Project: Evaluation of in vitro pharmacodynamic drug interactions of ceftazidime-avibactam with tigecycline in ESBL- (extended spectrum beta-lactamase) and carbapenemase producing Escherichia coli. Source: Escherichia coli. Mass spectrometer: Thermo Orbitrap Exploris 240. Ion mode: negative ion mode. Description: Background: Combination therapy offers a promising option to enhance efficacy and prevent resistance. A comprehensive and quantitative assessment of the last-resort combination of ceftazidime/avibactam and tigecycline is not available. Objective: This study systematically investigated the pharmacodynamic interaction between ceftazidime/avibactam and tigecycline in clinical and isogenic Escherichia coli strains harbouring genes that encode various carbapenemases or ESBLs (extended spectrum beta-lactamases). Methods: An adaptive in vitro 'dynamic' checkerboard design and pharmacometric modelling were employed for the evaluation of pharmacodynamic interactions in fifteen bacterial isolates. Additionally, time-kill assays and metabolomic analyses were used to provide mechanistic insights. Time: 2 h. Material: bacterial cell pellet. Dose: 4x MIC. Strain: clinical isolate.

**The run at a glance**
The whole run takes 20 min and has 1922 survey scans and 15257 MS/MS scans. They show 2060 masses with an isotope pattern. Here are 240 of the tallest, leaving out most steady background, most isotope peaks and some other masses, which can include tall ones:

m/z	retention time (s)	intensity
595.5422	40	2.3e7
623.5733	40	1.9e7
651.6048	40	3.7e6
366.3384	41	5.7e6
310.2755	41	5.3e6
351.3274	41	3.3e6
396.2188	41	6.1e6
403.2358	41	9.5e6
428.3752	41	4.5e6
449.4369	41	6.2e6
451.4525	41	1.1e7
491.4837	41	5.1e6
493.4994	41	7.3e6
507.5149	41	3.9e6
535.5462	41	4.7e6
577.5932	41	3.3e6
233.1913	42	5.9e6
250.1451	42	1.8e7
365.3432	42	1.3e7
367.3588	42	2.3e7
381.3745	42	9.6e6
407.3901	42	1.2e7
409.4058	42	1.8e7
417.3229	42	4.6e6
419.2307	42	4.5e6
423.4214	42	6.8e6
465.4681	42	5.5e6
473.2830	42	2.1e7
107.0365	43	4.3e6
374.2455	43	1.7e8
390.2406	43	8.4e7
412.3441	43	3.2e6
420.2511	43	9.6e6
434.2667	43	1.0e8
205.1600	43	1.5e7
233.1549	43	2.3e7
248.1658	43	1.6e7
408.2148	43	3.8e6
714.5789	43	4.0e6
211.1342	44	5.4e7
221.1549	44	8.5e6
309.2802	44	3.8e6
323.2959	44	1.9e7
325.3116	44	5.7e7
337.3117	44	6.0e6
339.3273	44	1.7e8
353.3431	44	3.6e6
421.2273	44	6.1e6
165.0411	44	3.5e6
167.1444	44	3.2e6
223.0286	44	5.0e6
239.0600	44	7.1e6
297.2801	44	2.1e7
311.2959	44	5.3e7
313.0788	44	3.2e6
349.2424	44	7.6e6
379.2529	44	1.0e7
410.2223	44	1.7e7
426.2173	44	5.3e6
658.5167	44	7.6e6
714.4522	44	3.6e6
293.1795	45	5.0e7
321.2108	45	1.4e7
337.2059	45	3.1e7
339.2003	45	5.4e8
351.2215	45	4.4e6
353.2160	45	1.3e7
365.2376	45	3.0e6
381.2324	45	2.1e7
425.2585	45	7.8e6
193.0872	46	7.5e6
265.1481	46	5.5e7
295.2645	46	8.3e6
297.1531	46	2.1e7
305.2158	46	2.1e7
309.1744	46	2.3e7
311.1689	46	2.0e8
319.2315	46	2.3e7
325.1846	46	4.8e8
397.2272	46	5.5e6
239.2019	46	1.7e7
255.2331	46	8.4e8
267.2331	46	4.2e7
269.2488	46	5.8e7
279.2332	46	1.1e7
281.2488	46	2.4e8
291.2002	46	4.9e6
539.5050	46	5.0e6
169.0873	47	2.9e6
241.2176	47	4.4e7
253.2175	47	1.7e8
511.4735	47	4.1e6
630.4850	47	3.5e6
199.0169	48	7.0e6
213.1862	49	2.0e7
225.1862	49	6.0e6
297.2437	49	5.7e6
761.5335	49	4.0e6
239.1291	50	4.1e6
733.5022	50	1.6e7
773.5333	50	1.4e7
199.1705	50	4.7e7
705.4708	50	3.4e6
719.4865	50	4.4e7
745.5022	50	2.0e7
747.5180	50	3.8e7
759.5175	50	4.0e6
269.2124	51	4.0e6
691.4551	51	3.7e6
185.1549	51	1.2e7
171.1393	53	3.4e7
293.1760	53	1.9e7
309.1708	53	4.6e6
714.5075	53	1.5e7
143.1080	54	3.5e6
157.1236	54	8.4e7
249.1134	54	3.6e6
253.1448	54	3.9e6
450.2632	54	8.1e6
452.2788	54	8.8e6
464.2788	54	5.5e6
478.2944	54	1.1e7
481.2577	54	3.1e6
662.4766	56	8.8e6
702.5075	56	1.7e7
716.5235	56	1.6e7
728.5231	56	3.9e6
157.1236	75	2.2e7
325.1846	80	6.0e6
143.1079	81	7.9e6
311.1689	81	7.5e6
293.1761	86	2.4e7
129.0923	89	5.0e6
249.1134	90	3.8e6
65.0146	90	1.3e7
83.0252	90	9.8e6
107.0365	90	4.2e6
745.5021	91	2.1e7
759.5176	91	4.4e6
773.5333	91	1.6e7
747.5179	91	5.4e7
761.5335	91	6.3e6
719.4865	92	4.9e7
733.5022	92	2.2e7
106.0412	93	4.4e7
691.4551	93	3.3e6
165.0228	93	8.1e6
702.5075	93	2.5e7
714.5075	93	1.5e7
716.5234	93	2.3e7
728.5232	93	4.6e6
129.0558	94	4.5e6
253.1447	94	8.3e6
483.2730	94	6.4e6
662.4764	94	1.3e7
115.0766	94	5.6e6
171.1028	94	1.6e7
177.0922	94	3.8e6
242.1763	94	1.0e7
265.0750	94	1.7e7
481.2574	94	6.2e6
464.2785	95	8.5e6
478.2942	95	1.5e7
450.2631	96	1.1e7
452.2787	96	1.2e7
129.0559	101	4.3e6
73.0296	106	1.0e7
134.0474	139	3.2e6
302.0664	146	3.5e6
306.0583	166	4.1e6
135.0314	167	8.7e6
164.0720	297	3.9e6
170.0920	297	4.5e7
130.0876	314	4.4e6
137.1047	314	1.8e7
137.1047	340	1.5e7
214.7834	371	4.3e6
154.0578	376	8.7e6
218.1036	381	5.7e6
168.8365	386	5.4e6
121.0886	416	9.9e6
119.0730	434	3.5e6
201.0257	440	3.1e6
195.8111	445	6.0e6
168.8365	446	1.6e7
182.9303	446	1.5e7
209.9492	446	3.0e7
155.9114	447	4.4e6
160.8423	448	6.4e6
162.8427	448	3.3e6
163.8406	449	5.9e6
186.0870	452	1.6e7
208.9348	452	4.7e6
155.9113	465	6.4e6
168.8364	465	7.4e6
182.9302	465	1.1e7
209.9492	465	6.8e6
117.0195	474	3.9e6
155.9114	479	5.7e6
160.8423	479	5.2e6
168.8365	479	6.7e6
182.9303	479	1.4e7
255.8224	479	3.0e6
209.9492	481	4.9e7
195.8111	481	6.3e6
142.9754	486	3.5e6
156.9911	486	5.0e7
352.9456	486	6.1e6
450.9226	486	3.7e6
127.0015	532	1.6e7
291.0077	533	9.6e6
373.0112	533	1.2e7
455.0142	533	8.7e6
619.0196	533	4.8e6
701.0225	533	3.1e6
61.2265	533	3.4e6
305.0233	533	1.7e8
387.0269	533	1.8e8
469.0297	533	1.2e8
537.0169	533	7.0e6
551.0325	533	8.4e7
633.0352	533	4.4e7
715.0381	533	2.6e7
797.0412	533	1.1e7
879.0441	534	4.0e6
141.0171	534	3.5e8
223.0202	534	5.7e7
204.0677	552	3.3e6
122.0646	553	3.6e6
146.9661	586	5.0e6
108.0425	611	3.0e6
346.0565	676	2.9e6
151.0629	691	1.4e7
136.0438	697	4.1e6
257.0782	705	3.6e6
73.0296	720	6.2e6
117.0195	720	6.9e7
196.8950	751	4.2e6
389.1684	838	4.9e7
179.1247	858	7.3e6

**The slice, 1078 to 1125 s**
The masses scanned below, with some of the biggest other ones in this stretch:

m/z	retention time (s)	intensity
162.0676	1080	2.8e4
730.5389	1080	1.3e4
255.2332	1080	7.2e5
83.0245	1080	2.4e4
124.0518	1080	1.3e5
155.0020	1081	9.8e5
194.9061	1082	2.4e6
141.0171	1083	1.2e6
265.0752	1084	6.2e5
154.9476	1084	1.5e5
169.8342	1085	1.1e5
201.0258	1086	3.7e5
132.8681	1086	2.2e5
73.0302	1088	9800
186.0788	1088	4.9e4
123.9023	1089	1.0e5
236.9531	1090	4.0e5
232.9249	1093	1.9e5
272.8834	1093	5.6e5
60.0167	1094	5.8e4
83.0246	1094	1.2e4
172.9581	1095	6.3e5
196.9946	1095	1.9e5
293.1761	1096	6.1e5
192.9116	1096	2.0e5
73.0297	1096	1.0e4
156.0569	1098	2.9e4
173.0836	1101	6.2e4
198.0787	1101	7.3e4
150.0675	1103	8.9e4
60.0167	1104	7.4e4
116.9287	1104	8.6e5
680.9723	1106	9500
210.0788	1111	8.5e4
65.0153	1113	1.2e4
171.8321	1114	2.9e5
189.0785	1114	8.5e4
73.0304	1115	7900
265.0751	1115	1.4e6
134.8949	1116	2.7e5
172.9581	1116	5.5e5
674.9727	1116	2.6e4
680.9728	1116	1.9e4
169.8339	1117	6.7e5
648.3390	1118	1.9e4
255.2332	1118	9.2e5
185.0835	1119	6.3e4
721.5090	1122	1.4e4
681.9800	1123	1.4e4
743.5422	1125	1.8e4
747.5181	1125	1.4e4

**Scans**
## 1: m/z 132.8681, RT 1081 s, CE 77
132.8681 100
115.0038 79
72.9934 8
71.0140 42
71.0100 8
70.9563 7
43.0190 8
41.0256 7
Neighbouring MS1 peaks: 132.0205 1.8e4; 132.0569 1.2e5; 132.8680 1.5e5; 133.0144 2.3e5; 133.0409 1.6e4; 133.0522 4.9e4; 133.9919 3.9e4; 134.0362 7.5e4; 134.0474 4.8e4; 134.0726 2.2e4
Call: Not annotated. The spectrum may be mixed.

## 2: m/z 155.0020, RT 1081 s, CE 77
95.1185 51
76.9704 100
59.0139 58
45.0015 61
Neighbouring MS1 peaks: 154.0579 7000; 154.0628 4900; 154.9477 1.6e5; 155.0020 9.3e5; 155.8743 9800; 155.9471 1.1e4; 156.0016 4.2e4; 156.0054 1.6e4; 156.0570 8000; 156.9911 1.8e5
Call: Ion formula probably C3H7O5S-.
Assigned peaks: 59.0139 = C2H3O2-; 76.9704 = CHO2S-

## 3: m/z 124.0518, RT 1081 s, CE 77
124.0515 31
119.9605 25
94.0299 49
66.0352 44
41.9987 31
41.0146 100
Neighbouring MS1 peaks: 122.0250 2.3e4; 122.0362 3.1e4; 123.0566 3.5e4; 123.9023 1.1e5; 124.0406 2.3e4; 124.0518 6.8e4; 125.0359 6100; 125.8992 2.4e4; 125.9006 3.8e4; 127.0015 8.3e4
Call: Ion C5H6N3O-, likely [M-H]- of C5H7N3O; structure open. The spectrum may be mixed.
Assigned peaks: 41.9987 = CNO-; 66.0352 = C4H4N-; 124.0515 = C5H6N3O- (precursor)

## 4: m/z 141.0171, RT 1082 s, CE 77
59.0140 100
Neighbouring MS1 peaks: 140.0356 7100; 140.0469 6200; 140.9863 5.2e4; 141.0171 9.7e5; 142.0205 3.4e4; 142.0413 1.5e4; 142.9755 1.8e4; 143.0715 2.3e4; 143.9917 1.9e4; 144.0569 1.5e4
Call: Ion formula probably C4H6NaO4-. This ion alone may not settle the call.
Assigned peaks: 59.0140 = C2H3O2-

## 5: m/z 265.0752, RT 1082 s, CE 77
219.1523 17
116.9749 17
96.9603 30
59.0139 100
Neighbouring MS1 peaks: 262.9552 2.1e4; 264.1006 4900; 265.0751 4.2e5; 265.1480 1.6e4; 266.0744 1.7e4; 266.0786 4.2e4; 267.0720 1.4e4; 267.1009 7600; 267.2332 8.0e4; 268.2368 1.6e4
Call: Ion formula probably C10H17O6S-.
Assigned peaks: 59.0139 = C2H3O2-; 96.9603 = HO4S-

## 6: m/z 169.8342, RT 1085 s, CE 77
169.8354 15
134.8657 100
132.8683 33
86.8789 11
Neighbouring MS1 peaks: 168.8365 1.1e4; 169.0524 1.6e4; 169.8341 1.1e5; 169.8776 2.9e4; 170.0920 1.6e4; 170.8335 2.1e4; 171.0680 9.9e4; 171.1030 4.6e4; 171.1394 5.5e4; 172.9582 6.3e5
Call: Likely inorganic or metal-containing ion. A better scan would help confirm this.

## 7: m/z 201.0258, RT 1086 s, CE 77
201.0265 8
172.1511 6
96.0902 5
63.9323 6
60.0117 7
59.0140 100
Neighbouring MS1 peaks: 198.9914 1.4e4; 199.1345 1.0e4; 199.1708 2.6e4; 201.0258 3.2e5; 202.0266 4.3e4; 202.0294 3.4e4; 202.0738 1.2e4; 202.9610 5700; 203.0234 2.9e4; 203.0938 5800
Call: Ranked ion formulas (unconfirmed): C5H13O4S2- 0.10.

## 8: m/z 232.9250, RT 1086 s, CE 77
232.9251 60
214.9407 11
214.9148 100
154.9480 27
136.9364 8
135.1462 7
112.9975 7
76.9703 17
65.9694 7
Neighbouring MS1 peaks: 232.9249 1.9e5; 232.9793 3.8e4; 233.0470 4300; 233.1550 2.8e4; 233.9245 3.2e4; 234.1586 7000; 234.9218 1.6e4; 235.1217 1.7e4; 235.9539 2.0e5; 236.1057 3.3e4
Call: Likely inorganic or metal-containing ion.

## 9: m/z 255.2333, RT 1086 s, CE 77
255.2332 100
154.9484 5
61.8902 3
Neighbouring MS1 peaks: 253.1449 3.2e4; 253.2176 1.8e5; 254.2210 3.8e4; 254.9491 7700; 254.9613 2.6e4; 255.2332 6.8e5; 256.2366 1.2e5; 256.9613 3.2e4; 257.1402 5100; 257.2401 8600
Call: Composition C16H31O2-; not identified further. A better scan would help confirm this.

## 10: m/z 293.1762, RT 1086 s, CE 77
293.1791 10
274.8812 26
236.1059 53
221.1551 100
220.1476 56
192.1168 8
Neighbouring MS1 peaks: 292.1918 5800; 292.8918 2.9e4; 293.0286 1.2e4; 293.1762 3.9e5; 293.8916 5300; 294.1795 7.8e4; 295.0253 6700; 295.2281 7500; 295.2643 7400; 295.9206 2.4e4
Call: Ranked ion formulas (unconfirmed): C17H25O4- 0.88. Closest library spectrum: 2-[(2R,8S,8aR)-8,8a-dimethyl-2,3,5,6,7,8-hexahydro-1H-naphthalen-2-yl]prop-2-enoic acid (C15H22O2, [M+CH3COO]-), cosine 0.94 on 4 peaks; too weak to name it.

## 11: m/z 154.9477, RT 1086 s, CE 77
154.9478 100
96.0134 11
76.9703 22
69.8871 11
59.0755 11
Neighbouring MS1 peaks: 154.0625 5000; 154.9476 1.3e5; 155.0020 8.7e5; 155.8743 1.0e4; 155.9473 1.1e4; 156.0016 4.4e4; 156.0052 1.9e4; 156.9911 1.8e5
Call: Ion formula probably C2H3O4S2-. A better scan would help confirm this. The spectrum may be mixed.

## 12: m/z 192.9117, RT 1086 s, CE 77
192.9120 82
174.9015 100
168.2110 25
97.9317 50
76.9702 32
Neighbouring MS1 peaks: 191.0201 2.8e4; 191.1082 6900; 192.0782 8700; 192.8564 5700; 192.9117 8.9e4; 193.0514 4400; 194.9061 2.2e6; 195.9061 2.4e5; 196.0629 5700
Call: Likely inorganic or metal-containing ion. A better scan would help confirm this.

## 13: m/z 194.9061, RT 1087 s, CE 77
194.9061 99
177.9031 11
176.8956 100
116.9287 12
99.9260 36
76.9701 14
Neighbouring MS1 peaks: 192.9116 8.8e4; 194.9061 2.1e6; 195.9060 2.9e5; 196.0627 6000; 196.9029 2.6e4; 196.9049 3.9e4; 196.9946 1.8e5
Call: Likely inorganic or metal-containing ion.

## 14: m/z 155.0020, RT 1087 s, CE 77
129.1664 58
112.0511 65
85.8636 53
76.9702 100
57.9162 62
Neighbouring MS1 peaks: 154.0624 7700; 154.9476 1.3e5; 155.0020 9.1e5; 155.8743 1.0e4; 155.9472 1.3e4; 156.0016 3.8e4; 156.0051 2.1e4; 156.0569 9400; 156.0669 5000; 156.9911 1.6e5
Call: Ion formula probably C3H7O5S-.

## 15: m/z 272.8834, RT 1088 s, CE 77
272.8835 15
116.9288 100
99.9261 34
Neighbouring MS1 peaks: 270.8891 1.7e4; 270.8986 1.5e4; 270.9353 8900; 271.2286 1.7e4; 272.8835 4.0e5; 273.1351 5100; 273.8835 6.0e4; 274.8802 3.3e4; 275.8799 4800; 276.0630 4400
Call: Likely inorganic or metal-containing ion.

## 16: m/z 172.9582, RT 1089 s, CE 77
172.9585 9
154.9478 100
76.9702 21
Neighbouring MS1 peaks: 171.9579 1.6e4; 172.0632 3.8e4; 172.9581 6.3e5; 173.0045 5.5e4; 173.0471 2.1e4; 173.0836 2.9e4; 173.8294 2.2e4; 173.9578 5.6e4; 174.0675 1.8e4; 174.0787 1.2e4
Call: Ion formula probably C2H5O5S2-. A better scan would help confirm this.
Assigned peaks: 76.9702 = CHO2S-; 154.9478 = C2H3O4S2-; 172.9585 = C2H5O5S2- (precursor)

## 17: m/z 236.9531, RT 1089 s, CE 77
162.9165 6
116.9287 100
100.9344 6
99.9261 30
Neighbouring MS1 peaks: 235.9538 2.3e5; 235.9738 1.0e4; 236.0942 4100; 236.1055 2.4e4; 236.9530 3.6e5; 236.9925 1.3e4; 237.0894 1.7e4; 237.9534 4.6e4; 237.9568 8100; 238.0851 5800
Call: Likely metal adduct ion.

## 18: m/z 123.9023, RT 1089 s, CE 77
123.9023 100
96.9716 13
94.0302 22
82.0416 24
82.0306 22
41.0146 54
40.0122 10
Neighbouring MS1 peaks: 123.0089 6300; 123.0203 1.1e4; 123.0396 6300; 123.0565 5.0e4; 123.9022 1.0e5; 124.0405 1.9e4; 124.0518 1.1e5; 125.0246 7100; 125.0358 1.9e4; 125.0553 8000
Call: No confident match or formula. The spectrum may be mixed.

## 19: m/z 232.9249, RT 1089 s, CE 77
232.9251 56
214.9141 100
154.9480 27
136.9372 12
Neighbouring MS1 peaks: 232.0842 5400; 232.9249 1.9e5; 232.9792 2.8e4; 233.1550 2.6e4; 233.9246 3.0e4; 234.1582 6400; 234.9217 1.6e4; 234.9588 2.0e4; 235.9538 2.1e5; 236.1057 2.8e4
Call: Likely inorganic or metal-containing ion.

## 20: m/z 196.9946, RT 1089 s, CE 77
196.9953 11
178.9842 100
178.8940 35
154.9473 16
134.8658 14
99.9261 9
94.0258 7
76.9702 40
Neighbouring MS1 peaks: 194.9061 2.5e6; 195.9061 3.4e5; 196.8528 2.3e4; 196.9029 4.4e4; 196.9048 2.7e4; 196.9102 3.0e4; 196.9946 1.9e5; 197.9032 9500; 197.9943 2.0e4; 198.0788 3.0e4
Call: Likely inorganic or metal-containing ion.

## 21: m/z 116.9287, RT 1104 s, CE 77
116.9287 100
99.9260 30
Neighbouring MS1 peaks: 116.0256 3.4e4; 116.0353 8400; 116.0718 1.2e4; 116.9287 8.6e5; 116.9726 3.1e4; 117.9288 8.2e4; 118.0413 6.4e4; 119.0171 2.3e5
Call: Likely inorganic or metal-containing ion.

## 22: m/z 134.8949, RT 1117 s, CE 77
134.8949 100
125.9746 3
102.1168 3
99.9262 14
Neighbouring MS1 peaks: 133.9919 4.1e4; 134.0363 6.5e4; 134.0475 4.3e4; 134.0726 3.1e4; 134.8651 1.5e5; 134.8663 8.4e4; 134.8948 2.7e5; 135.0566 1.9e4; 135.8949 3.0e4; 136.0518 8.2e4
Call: Likely inorganic or metal-containing ion. A better scan would help confirm this. The spectrum may be mixed.

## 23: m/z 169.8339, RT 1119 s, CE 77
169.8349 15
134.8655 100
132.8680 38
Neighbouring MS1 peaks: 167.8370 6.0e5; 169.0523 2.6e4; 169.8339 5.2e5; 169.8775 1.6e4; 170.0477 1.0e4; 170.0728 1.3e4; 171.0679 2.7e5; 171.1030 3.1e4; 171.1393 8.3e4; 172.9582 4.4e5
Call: Likely inorganic or metal-containing ion. A better scan would help confirm this.

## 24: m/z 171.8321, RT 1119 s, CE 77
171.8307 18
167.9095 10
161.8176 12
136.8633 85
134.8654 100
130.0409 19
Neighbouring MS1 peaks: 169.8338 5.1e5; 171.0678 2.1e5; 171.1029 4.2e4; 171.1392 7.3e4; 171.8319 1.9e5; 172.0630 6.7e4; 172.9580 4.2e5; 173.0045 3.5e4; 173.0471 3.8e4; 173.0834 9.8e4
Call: Likely inorganic or metal-containing ion. A better scan would help confirm this.

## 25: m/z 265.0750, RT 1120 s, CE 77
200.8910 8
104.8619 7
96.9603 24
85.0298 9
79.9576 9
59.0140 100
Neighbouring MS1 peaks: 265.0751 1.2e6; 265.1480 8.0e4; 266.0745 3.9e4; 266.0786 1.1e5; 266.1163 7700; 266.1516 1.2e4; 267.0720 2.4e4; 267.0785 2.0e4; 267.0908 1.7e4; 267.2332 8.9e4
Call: Composition C10H17O6S-; not identified further. A better scan would help confirm this.
Assigned peaks: 59.0140 = C2H3O2-; 85.0298 = C4H5O2-; 96.9603 = HO4S-

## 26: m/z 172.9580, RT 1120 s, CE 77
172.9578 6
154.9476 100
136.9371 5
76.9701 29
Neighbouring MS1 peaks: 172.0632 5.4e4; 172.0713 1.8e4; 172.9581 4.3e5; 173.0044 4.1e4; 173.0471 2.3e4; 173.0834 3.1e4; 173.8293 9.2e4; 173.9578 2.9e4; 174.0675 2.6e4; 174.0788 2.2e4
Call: Ion formula probably C2H5O5S2-. A better scan would help confirm this.
Assigned peaks: 76.9701 = CHO2S-; 136.9371 = C2HO3S2-; 154.9476 = C2H3O4S2-; 172.9578 = C2H5O5S2- (precursor)

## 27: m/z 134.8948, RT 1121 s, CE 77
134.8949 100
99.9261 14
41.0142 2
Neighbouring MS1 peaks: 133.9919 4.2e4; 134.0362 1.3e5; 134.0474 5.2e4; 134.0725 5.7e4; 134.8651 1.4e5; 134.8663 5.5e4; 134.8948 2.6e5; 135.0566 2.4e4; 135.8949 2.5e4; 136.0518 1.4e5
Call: Likely inorganic or metal-containing ion. A better scan would help confirm this. The spectrum may be mixed.

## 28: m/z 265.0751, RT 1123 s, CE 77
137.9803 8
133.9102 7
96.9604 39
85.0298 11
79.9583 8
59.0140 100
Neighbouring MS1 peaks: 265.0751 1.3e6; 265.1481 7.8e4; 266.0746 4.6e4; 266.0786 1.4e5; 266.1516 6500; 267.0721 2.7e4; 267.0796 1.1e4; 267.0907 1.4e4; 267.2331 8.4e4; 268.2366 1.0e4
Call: Composition C10H17O6S-; not identified further. A better scan would help confirm this.
Assigned peaks: 59.0140 = C2H3O2-; 85.0298 = C4H5O2-; 96.9604 = HO4S-

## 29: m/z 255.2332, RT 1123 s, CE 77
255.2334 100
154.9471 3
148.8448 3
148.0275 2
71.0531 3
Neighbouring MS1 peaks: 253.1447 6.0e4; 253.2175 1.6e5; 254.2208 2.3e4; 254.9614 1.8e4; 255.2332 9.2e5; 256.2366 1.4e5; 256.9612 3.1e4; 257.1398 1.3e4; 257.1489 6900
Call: Composition C16H31O2-; not identified further.

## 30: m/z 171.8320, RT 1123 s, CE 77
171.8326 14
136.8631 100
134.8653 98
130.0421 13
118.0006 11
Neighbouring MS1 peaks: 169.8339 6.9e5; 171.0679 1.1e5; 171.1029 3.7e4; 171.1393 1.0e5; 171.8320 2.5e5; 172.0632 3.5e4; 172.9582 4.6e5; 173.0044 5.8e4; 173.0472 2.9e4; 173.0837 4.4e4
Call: Likely inorganic or metal-containing ion. A better scan would help confirm this.

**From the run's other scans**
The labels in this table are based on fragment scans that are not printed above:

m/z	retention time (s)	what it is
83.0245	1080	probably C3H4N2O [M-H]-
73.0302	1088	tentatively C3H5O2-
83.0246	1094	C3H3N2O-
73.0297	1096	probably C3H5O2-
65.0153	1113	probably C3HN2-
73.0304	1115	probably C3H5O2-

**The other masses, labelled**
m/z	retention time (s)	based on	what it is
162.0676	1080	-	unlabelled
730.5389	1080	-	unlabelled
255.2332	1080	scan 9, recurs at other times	probably C16H31O2- (perhaps background, or a peak's tail)
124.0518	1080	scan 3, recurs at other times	probably C5H7N3O [M-H]- (the spectrum may be mixed) (perhaps background, or a peak's tail)
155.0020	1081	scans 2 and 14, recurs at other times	tentatively C3H7O5S- (perhaps background, or a peak's tail)
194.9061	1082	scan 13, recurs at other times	probably an inorganic or metal-containing ion (perhaps background, or a peak's tail)
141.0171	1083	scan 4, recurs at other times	tentatively C4H6NaO4- (perhaps background, or a peak's tail)
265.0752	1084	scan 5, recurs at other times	tentatively C10H17O6S- (perhaps background, or a peak's tail)
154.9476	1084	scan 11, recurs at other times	tentatively C2H3O4S2- (the spectrum may be mixed) (perhaps background, or a peak's tail)
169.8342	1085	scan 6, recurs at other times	probably an inorganic or metal-containing ion (perhaps background, or a peak's tail)
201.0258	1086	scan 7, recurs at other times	unlabelled (perhaps background, or a peak's tail)
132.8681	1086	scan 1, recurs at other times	unlabelled (perhaps background, or a peak's tail)
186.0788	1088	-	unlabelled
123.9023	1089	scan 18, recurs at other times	unlabelled (perhaps background, or a peak's tail)
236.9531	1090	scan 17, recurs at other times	probably a metal adduct ion (perhaps background, or a peak's tail)
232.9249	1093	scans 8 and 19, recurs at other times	probably an inorganic or metal-containing ion (perhaps background, or a peak's tail)
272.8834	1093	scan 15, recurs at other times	probably an inorganic or metal-containing ion (perhaps background, or a peak's tail)
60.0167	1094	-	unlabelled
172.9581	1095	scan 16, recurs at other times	tentatively C2H5O5S2- (perhaps background, or a peak's tail)
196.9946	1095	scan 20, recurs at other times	probably an inorganic or metal-containing ion (perhaps background, or a peak's tail)
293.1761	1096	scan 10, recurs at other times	unlabelled (perhaps background, or a peak's tail)
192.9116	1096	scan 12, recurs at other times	probably an inorganic or metal-containing ion (perhaps background, or a peak's tail)
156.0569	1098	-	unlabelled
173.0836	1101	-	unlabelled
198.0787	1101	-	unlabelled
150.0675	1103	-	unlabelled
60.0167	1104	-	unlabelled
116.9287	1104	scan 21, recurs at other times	probably an inorganic or metal-containing ion (perhaps background, or a peak's tail)
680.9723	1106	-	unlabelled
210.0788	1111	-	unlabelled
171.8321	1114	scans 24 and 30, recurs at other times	probably an inorganic or metal-containing ion (perhaps background, or a peak's tail)
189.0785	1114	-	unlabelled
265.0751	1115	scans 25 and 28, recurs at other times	probably C10H17O6S- (perhaps background, or a peak's tail)
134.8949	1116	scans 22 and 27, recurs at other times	probably an inorganic or metal-containing ion (perhaps background, or a peak's tail)
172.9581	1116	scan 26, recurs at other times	tentatively C2H5O5S2- (perhaps background, or a peak's tail)
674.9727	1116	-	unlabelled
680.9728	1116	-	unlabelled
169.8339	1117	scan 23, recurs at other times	probably an inorganic or metal-containing ion (perhaps background, or a peak's tail)
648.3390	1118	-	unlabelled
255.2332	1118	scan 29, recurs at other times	probably C16H31O2- (perhaps background, or a peak's tail)
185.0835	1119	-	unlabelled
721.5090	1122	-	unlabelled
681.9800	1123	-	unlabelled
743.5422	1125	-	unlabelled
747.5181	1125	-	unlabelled